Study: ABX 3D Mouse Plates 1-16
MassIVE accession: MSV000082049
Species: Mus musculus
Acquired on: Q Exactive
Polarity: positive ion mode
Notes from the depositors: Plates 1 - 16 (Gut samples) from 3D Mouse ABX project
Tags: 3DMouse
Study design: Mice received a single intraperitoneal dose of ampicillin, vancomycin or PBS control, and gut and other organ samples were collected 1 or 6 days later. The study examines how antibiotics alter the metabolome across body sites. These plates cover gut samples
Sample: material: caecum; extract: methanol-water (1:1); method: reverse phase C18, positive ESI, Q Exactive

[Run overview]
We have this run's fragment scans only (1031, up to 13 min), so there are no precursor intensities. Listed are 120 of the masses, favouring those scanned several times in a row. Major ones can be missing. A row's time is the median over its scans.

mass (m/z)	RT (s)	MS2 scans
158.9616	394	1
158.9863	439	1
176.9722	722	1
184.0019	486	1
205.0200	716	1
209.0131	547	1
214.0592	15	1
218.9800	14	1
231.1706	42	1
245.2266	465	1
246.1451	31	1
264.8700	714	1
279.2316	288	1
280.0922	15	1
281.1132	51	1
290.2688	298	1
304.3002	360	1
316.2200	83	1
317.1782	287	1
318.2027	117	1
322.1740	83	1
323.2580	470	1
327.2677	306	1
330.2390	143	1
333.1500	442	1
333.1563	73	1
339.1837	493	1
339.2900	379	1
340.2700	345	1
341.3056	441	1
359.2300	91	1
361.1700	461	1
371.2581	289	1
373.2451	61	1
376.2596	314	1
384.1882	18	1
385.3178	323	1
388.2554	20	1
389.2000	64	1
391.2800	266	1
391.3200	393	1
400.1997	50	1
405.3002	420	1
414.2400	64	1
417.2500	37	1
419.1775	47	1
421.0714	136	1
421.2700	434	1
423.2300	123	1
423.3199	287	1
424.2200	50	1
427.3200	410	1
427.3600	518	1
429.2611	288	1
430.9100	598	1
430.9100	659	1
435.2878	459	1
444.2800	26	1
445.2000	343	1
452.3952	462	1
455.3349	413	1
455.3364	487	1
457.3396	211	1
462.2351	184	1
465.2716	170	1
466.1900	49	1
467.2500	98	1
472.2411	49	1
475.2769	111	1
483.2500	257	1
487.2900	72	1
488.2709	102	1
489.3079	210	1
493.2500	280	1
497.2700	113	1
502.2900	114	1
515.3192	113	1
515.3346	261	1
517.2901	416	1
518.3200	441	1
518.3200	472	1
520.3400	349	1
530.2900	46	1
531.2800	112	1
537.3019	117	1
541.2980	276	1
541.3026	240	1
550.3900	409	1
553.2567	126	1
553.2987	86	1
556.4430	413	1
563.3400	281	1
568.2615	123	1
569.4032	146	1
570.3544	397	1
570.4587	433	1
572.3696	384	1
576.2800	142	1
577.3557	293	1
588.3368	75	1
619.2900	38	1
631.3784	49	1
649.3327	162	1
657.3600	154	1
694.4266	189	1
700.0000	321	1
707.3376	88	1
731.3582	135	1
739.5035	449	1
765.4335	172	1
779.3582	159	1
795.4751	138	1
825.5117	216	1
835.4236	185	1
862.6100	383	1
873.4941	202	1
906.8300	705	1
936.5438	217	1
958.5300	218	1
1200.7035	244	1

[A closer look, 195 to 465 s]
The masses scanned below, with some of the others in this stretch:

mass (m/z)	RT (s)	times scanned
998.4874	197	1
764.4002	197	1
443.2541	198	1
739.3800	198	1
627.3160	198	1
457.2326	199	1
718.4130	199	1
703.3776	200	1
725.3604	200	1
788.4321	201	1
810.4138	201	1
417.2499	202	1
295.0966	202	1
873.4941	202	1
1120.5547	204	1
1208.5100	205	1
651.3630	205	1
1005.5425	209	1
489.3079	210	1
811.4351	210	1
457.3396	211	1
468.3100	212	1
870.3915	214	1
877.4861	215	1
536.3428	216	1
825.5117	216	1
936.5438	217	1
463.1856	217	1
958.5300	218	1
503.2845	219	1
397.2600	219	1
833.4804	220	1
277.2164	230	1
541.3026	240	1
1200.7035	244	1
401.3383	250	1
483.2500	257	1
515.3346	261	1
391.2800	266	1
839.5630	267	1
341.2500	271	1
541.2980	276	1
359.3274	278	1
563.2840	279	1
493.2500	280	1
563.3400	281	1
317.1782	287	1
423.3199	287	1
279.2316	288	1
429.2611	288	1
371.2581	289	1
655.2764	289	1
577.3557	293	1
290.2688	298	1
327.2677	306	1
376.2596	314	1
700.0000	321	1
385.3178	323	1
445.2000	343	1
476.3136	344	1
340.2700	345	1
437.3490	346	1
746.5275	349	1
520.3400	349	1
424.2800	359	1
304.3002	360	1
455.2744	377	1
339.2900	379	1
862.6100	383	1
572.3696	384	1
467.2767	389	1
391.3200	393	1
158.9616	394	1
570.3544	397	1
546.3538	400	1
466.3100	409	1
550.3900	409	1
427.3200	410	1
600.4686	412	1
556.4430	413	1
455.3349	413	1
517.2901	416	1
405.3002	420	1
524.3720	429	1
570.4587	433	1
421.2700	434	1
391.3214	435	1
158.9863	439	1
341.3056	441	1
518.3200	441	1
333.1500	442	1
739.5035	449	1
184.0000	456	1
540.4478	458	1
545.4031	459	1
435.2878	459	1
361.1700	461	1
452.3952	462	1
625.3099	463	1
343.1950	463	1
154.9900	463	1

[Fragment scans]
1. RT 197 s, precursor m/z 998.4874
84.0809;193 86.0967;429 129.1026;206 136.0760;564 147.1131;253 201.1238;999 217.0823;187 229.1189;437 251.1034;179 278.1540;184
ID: Tentative composition C44H72N9O15S+. Confidence 0.85. Likely class: Polypeptides.
Peak assignments: 84.0809 = C5H10N+; 86.0967 = C5H12N+; 129.1026 = C6H13N2O+; 136.0760 = C8H10NO+; 147.1131 = C6H15N2O2+; 201.1238 = C9H17N2O3+

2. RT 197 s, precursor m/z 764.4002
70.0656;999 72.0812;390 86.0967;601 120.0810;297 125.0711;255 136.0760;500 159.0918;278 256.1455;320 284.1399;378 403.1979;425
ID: [M+H]+ of C39H53N7O9; probably CC(C)C(N)C(=O)NC(C(=O)NC(Cc1ccc(O)cc1)C(=O)N1CCCC1C(=O)NC(Cc1c[nH]c2ccccc12)C(=O)NC(C(=O)O)C(C)O)C(C)C or a near isomer. Confidence 0.75. Likely class: Polypeptides.
Peak assignments: 70.0656 = C4H8N+; 72.0812 = C4H10N+; 86.0967 = C5H12N+; 120.0810 = C8H10N+; 125.0711 = C6H9N2O+; 136.0760 = C8H10NO+; 159.0918 = C10H11N2+; 256.1455 = C15H18N3O+; 284.1399 = C16H18N3O2+

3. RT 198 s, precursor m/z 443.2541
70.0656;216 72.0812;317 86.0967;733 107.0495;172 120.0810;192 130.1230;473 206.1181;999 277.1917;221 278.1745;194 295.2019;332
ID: C25H35N2O5+; most likely C25H34N2O5 as [M+H]+. No structure assigned. This scan alone may not settle the call. Confidence 0.74.
Possible structures for C25H34N2O5 [M+H]+ (probability): O=C(CCc1ccc(O)cc1)NCCCN(CCCCO)C(=O)CCc1ccc(O)cc1 (in silico) (13%); something else (87%)
Peak assignments: 70.0656 = C4H8N+; 72.0812 = C4H10N+; 86.0967 = C5H12N+; 107.0495 = C7H7O+; 120.0810 = C8H10N+; 130.1230 = C7H16NO+; 206.1181 = C12H16NO2+; 277.1917 = C16H25N2O2+; 278.1745 = C16H24NO3+; 295.2019 = C16H27N2O3+

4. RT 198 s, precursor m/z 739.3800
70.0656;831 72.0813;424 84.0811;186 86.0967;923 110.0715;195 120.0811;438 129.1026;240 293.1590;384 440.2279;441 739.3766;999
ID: Small ions: 129.1026 C6H13N2O+, 120.0811 C8H10N+, 110.0715 C5H8N3+, 86.0967 C5H12N+, 84.0811 C5H10N+, 72.0813 C4H10N+, 70.0656 C4H8N+.

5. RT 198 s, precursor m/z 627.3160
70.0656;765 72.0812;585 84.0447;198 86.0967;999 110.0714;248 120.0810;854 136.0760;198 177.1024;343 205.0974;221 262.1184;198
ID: Small ions: 136.0760 C8H10NO+, 120.0810 C8H10N+, 110.0714 C5H8N3+, 86.0967 C5H12N+, 84.0447 C4H6NO+, 72.0812 C4H10N+, 70.0656 C4H8N+.

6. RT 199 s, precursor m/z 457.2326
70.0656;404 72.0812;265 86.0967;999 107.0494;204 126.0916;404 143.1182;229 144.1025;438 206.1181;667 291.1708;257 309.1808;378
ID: Small ions: 144.1025 C7H14NO2+, 143.1182 C7H15N2O+, 126.0916 C7H12NO+, 107.0494 C7H7O+, 86.0967 C5H12N+, 72.0812 C4H10N+, 70.0656 C4H8N+.

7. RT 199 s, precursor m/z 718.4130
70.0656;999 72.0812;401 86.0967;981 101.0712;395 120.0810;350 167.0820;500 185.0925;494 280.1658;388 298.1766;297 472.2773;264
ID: C35H56N7O9+; most likely C35H55N7O9 as [M+H]+. No structure assigned. Confidence 0.74.
Peak assignments: 70.0656 = C4H8N+; 72.0812 = C4H10N+; 86.0967 = C5H12N+; 101.0712 = C4H9N2O+; 120.0810 = C8H10N+; 167.0820 = C8H11N2O2+; 185.0925 = C8H13N2O3+; 280.1658 = C14H22N3O3+; 298.1766 = C14H24N3O4+; 472.2773 = C21H38N5O7+

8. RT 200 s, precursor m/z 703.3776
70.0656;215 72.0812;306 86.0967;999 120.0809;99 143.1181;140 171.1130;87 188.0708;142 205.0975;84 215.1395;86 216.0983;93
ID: Small ions: 171.1130 C8H15N2O2+, 143.1181 C7H15N2O+, 120.0809 C8H10N+, 86.0967 C5H12N+, 72.0812 C4H10N+, 70.0656 C4H8N+.

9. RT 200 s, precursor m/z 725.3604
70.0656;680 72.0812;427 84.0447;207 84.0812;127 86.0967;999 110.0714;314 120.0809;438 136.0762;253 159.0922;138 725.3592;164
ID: Small ions: 159.0922 C10H11N2+, 136.0762 C8H10NO+, 120.0809 C8H10N+, 110.0714 C5H8N3+, 86.0967 C5H12N+, 84.0812 C5H10N+, 84.0447 C4H6NO+, 72.0812 C4H10N+, 70.0656 C4H8N+.

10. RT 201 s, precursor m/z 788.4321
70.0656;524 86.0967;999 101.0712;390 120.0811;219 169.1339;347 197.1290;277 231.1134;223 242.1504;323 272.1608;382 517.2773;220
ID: C37H58N9O10+; most likely C37H57N9O10 as [M+H]+. No structure assigned. Confidence 0.80. Likely class: Polypeptides.
Peak assignments: 70.0656 = C4H8N+; 86.0967 = C5H12N+; 101.0712 = C4H9N2O+; 120.0811 = C8H10N+; 169.1339 = C9H17N2O+; 197.1290 = C10H17N2O2+; 231.1134 = C13H15N2O2+; 242.1504 = C11H20N3O3+; 272.1608 = C12H22N3O4+

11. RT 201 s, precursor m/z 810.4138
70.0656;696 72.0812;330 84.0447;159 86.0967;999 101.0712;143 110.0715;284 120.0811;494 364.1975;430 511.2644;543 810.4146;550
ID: Elutes with scan 10, and together they fit one molecule, C37H57N9O10, as [M+H]+ there and [M+Na]+ here. So this ion is probably C37H57N9NaO10+.
Peak assignments: 70.0656 = C4H8N+; 72.0812 = C4H10N+; 84.0447 = C4H6NO+; 86.0967 = C5H12N+; 101.0712 = C4H9N2O+; 110.0715 = C5H8N3+; 120.0811 = C8H10N+; 810.4146 = precursor

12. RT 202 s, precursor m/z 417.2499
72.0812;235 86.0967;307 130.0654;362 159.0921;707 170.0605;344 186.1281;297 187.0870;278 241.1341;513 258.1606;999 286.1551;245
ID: Tentatively CCC(C)C(NC(=O)C(NC(=O)C(N)Cc1c[nH]c2ccccc12)C(C)C)C(=O)O or a related isomer (C22H32N4O4, [M+H]+). Confidence 0.52.
Possible structures for C22H32N4O4 [M+H]+ (probability): CCC(C)C(NC(=O)C(NC(=O)C(N)Cc1c[nH]c2ccccc12)C(C)C)C(=O)O (37%); CC(C)CC(NC(=O)C(NC(=O)C(N)Cc1c[nH]c2ccccc12)C(C)C)C(=O)O (17%); something else (46%)
Peak assignments: 72.0812 = C4H10N+; 86.0967 = C5H12N+; 130.0654 = C9H8N+; 159.0921 = C10H11N2+; 170.0605 = C11H8NO+; 186.1281 = C13H16N+; 187.0870 = C11H11N2O+; 241.1341 = C15H17N2O+; 258.1606 = C15H20N3O+; 286.1551 = C16H20N3O2+

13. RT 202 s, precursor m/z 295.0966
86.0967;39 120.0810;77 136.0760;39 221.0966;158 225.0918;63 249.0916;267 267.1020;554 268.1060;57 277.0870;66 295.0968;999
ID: Tentative formulas, best first: C10H19N2O6S+, score 0.08. Precursor loses H2O to 277.0870, CO to 267.1020, CH2O2 to 249.0916, C2H2O3 to 221.0966. Small ions: 136.0760 C8H10NO+, 120.0810 C8H10N+, 86.0967 C5H12N+.

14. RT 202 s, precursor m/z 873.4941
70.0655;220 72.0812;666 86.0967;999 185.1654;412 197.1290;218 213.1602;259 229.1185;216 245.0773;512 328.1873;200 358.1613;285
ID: Tentative composition C39H69N8O14+. Confidence 0.62.
Peak assignments: 70.0655 = C4H8N+; 72.0812 = C4H10N+; 86.0967 = C5H12N+; 185.1654 = C10H21N2O+; 197.1290 = C10H17N2O2+; 213.1602 = C11H21N2O2+; 229.1185 = C10H17N2O4+; 245.0773 = C9H13N2O6+; 328.1873 = C15H26N3O5+

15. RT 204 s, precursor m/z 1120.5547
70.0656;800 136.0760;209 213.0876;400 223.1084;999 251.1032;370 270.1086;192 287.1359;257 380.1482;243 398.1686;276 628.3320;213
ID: Small ions: 136.0760 C8H10NO+, 70.0656 C4H8N+.

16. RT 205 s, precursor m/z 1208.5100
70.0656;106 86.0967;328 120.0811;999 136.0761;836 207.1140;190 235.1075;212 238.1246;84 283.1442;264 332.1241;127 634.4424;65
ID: Small ions: 136.0761 C8H10NO+, 120.0811 C8H10N+, 86.0967 C5H12N+, 70.0656 C4H8N+.

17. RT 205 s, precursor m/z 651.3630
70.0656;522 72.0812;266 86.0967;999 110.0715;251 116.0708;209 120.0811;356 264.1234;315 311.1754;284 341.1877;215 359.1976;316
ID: Small ions: 120.0811 C8H10N+, 116.0708 C5H10NO2+, 110.0715 C5H8N3+, 86.0967 C5H12N+, 72.0812 C4H10N+, 70.0656 C4H8N+.

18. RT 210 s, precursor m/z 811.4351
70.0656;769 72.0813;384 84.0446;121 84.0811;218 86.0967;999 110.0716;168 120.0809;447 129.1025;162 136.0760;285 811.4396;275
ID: C38H60N8NaO10+; most likely C38H60N8O10 as [M+Na]+. No structure assigned. Confidence 0.87. Likely class: Polypeptides. This ion alone may not settle the call.
Peak assignments: 70.0656 = C4H8N+; 72.0813 = C4H10N+; 84.0446 = C4H6NO+; 84.0811 = C5H10N+; 86.0967 = C5H12N+; 110.0716 = C5H8N3+; 120.0809 = C8H10N+; 129.1025 = C6H13N2O+; 136.0760 = C8H10NO+; 811.4396 = precursor

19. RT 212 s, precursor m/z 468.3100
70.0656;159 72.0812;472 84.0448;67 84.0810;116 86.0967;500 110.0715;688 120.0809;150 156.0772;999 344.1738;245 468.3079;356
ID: Small ions: 156.0772 C6H10N3O2+, 120.0809 C8H10N+, 110.0715 C5H8N3+, 86.0967 C5H12N+, 84.0810 C5H10N+, 84.0448 C4H6NO+, 72.0812 C4H10N+, 70.0656 C4H8N+.

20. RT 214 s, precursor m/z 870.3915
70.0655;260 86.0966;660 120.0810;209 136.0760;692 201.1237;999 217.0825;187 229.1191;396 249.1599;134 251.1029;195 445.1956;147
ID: Tentative composition C38H60N7O14S+. Confidence 0.65.
Peak assignments: 70.0655 = C4H8N+; 86.0966 = C5H12N+; 120.0810 = C8H10N+; 136.0760 = C8H10NO+; 201.1237 = C9H17N2O3+; 217.0825 = C8H13N2O5+; 229.1191 = C10H17N2O4+; 249.1599 = C14H21N2O2+; 251.1029 = C12H15N2O4+

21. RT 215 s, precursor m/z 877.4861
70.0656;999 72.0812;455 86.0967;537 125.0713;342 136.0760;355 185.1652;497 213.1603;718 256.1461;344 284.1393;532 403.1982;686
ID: [M+H]+ of C45H64N8O10; probably Spinorphin, CC(C)CC(N)C(=O)NC(C(=O)NC(C(=O)NC(Cc1ccc(O)cc1)C(=O)N1CCCC1C(=O)NC(Cc1c[nH]c2ccccc12)C(=O)NC(C(=O)O)C(C)O)C(C)C)C(C)C or a near isomer. Confidence 0.72. Likely class: Polypeptides.
Peak assignments: 70.0656 = C4H8N+; 72.0812 = C4H10N+; 86.0967 = C5H12N+; 125.0713 = C6H9N2O+; 136.0760 = C8H10NO+; 185.1652 = C10H21N2O+; 213.1603 = C11H21N2O2+; 284.1393 = C16H18N3O2+

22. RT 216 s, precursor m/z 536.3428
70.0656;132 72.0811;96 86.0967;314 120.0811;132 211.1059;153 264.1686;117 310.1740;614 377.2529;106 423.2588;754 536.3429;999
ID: C25H47N5NaO6+; most likely C25H47N5O6 as [M+Na]+. No structure assigned. Confidence 0.85.
Peak assignments: 70.0656 = C4H8N+; 72.0811 = C4H10N+; 86.0967 = C5H12N+; 120.0811 = C8H10N+; 211.1059 = C8H16N2NaO3+; 264.1686 = C12H23N3NaO2+; 377.2529 = C18H34N4NaO3+; 423.2588 = C19H36N4NaO5+; 536.3429 = precursor

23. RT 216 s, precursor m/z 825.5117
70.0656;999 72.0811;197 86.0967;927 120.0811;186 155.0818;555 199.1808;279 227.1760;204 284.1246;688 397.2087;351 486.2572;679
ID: Tentative composition C39H69N8O11+. This scan alone may not settle the call. Confidence 0.73.
Peak assignments: 70.0656 = C4H8N+; 72.0811 = C4H10N+; 86.0967 = C5H12N+; 120.0811 = C8H10N+; 155.0818 = C7H11N2O2+; 199.1808 = C11H23N2O+; 227.1760 = C12H23N2O2+; 284.1246 = C12H18N3O5+; 486.2572 = C21H36N5O8+

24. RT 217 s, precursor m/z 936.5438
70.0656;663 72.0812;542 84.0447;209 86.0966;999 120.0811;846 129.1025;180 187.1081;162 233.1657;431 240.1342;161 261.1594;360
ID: Tentative composition C44H74N9O13+. This ion alone may not settle the call. Confidence 0.54.
Peak assignments: 70.0656 = C4H8N+; 72.0812 = C4H10N+; 84.0447 = C4H6NO+; 86.0966 = C5H12N+; 120.0811 = C8H10N+; 129.1025 = C6H13N2O+; 187.1081 = C8H15N2O3+; 233.1657 = C14H21N2O+; 240.1342 = C11H18N3O3+

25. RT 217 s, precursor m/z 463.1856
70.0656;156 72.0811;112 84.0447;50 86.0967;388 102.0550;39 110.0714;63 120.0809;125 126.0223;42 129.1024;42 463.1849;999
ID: Tentatively Diferuloyl putrescine, COc1cc(C=CC(=O)NCCCCNC(=O)C=Cc2ccc(O)c(OC)c2)ccc1O (C24H28N2O6, [M+Na]+). Confidence 0.66. Likely class: Cinnamic acids and derivatives.
Possible structures for C24H28N2O6 [M+Na]+ (probability): Diferuloyl putrescine, COc1cc(C=CC(=O)NCCCCNC(=O)C=Cc2ccc(O)c(OC)c2)ccc1O (66%); COc1ccc(C=CC(=O)NCCCCNC(=O)C=Cc2ccc(OC)c(O)c2)cc1O (5%); something else (29%)
Peak assignments: 70.0656 = C4H8N+; 72.0811 = C4H10N+; 84.0447 = C4H6NO+; 86.0967 = C5H12N+; 102.0550 = C4H8NO2+; 120.0809 = C8H10N+; 129.1024 = C6H13N2O+; 463.1849 = precursor

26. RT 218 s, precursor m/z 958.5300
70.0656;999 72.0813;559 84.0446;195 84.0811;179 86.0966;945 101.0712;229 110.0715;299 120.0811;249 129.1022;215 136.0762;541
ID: Small ions: 136.0762 C8H10NO+, 120.0811 C8H10N+, 110.0715 C5H8N3+, 101.0712 C4H9N2O+, 86.0966 C5H12N+, 84.0811 C5H10N+, 84.0446 C4H6NO+, 72.0813 C4H10N+, 70.0656 C4H8N+.

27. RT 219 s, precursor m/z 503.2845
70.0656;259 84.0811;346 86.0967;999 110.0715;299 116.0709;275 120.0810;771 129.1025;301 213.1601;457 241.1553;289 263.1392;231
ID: C26H39N4O6+; most likely C26H38N4O6 as [M+H]+. No structure assigned. This scan alone may not settle the call. Confidence 0.79.
Peak assignments: 70.0656 = C4H8N+; 84.0811 = C5H10N+; 86.0967 = C5H12N+; 110.0715 = C5H8N3+; 116.0709 = C5H10NO2+; 120.0810 = C8H10N+; 129.1025 = C6H13N2O+; 213.1601 = C11H21N2O2+; 241.1553 = C12H21N2O3+; 263.1392 = C14H19N2O3+

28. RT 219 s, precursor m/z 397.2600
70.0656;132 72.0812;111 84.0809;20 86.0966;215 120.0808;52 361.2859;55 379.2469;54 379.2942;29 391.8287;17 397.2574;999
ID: Tentative formulas, best first: C23H33N4O2+, score 0.90. The first would be C23H32N4O2 as [M+H]+. If C23H33N4O2+: fragment formulas: 120.0808 C8H10N+, 86.0966 C5H12N+, 84.0809 C5H10N+, 72.0812 C4H10N+, 70.0656 C4H8N+.

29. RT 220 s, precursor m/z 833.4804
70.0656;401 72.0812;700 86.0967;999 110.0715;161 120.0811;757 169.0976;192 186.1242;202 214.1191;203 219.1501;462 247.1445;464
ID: C40H65N8O11+; most likely C40H64N8O11 as [M+H]+. No structure assigned. Confidence 0.89. Likely class: Carboxylic acids and derivatives.
Peak assignments: 70.0656 = C4H8N+; 72.0812 = C4H10N+; 86.0967 = C5H12N+; 110.0715 = C5H8N3+; 120.0811 = C8H10N+; 169.0976 = C8H13N2O2+; 186.1242 = C8H16N3O2+; 214.1191 = C9H16N3O3+; 219.1501 = C13H19N2O+; 247.1445 = C14H19N2O2+

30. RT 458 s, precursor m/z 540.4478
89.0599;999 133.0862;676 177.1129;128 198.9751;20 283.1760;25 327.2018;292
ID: Tentatively CCCCCCCCCCCCCCOCCOCCOCCOCCOCCOCCOCCO or a related isomer (C28H58O8, [M+NH4]+). Confidence 0.60. Likely class: Organooxygen compounds.
Peak assignments: 327.2018 = C14H31O8+

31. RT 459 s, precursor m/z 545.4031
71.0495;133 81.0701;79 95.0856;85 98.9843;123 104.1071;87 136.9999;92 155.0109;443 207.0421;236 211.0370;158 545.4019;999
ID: Appears at about the same time as scan 30, and the two masses fit one molecule, C28H58O8, as [M+NH4]+ there and [M+Na]+ here. Tentatively CCCCCCCCCCCCCCOCCOCCOCCOCCOCCOCCOCCO or a related isomer (C28H58O8, [M+Na]+). Confidence 0.56. Likely class: Organooxygen compounds. This ion alone may not settle the call.
Peak assignments: 71.0495 = C4H7O+; 81.0701 = C6H9+; 95.0856 = C7H11+; 545.4019 = precursor

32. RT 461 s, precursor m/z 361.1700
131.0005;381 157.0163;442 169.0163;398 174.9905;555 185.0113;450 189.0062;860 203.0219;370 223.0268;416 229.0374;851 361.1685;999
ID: Probably not a sample metabolite as such: nickel adduct ion, NiC17H35O2S+. Confidence 0.69.

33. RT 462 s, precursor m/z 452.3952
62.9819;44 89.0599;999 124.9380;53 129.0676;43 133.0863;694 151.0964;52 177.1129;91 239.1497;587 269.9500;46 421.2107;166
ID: [M+NH4]+ of C24H50O6; probably CCCCCCCCCCCCCCOCCOCCOCCOCCOCCO or a near isomer. Confidence 0.73. Likely class: Organooxygen compounds.
Peak assignments: 151.0964 = C6H15O4+; 239.1497 = C10H23O6+

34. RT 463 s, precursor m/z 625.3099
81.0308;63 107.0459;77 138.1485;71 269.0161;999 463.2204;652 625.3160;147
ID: Tentative formulas, best first: C32H46N2NaO9+, score 0.18.

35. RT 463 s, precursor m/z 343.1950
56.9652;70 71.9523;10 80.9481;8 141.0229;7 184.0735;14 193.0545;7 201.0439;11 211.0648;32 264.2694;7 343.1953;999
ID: No annotation.

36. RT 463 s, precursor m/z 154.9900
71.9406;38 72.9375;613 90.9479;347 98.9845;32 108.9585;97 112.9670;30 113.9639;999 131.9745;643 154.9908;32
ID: Reads as inorganic or metal-containing ion. Confidence 0.80.

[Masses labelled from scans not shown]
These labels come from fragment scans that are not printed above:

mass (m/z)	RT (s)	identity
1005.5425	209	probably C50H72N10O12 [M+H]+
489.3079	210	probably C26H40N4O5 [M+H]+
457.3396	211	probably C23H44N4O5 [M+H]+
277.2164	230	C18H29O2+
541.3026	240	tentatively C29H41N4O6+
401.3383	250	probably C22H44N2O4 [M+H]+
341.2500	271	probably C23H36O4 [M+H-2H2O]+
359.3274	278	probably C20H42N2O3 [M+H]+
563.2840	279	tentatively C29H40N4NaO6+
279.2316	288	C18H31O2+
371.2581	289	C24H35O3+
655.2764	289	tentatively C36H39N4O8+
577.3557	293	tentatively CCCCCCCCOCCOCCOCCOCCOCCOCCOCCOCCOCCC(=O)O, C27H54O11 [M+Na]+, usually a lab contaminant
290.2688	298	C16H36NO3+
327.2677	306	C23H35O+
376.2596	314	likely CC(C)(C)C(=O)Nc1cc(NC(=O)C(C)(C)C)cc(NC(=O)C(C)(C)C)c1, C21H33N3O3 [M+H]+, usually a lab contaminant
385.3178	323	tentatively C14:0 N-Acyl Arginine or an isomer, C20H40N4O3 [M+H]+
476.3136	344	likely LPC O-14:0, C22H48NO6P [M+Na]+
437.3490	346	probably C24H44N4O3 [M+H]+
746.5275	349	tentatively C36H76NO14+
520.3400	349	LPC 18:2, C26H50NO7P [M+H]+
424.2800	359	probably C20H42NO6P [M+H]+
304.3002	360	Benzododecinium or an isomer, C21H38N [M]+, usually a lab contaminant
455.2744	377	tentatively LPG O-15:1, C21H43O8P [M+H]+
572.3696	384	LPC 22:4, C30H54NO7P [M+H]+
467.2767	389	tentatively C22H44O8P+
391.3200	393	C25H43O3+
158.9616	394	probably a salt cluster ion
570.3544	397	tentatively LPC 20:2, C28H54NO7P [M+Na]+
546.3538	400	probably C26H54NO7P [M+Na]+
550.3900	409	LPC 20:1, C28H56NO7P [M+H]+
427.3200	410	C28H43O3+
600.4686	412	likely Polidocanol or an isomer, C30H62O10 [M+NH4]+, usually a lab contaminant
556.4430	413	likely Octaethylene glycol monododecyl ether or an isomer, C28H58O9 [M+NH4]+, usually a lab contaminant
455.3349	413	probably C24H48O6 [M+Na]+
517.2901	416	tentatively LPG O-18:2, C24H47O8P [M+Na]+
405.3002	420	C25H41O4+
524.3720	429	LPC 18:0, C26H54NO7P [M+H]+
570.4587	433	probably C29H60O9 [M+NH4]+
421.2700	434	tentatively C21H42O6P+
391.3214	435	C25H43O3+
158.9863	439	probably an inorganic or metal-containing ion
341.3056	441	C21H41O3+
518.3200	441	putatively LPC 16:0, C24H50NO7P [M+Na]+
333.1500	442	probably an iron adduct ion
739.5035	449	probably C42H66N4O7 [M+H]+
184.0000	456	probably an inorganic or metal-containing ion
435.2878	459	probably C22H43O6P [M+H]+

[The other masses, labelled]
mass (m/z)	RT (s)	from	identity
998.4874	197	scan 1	tentatively C44H72N9O15S+
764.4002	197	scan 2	likely CC(C)C(N)C(=O)NC(C(=O)NC(Cc1ccc(O)cc1)C(=O)N1CCCC1C(=O)NC(Cc1c[nH]c2ccccc12)C(=O)NC(C(=O)O)C(C)O)C(C)C or an isomer, C39H53N7O9 [M+H]+
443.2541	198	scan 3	probably C25H34N2O5 [M+H]+
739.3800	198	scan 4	unassigned
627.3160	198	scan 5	unassigned
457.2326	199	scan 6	unassigned
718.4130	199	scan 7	probably C35H55N7O9 [M+H]+
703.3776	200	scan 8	unassigned
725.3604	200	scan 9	unassigned
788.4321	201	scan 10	probably C37H57N9O10 [M+H]+
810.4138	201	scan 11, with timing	probably [M+Na]+ of the molecule that gives 788.4321 (C37H57N9O10)
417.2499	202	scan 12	tentatively CCC(C)C(NC(=O)C(NC(=O)C(N)Cc1c[nH]c2ccccc12)C(C)C)C(=O)O or an isomer, C22H32N4O4 [M+H]+
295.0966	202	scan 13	unassigned
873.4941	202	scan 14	tentatively C39H69N8O14+
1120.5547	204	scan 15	unassigned
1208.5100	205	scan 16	unassigned
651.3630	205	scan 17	unassigned
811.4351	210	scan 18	probably C38H60N8O10 [M+Na]+
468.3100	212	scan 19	unassigned
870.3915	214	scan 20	tentatively C38H60N7O14S+
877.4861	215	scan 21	likely Spinorphin or an isomer, C45H64N8O10 [M+H]+
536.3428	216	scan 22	probably C25H47N5O6 [M+Na]+
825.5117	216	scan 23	tentatively C39H69N8O11+
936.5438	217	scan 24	tentatively C44H74N9O13+
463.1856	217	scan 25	tentatively Diferuloyl putrescine, C24H28N2O6 [M+Na]+
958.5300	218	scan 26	unassigned
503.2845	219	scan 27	probably C26H38N4O6 [M+H]+
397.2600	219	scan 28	unassigned
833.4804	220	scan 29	probably C40H64N8O11 [M+H]+
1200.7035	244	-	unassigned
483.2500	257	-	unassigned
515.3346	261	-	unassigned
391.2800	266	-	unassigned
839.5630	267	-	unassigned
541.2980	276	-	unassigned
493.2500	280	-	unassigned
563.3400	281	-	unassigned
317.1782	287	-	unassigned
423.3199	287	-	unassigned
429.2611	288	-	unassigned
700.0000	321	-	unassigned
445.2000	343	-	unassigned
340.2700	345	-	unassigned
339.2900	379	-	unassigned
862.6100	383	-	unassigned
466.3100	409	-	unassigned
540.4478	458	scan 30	tentatively CCCCCCCCCCCCCCOCCOCCOCCOCCOCCOCCOCCO or an isomer, C28H58O8 [M+NH4]+, usually a lab contaminant
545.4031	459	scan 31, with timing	probably [M+Na]+ of the molecule that gives 540.4478 (tentatively CCCCCCCCCCCCCCOCCOCCOCCOCCOCCOCCOCCO or an isomer), usually a lab contaminant
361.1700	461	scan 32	probably a nickel adduct ion
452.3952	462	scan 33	likely CCCCCCCCCCCCCCOCCOCCOCCOCCOCCO or an isomer, C24H50O6 [M+NH4]+, usually a lab contaminant
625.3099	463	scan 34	unassigned
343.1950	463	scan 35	unassigned
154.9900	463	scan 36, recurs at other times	probably an inorganic or metal-containing ion (perhaps background, or a peak's tail)

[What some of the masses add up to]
- At 201 s, 2 masses probably come from one molecule, C37H57N9O10: 788.4321 [M+H]+ and 810.4138 [M+Na]+.
- At 458 s, 2 masses probably come from one molecule, tentatively CCCCCCCCCCCCCCOCCOCCOCCOCCOCCOCCOCCO or an isomer (C28H58O8), usually a lab contaminant: 540.4478 [M+NH4]+ and 545.4031 [M+Na]+.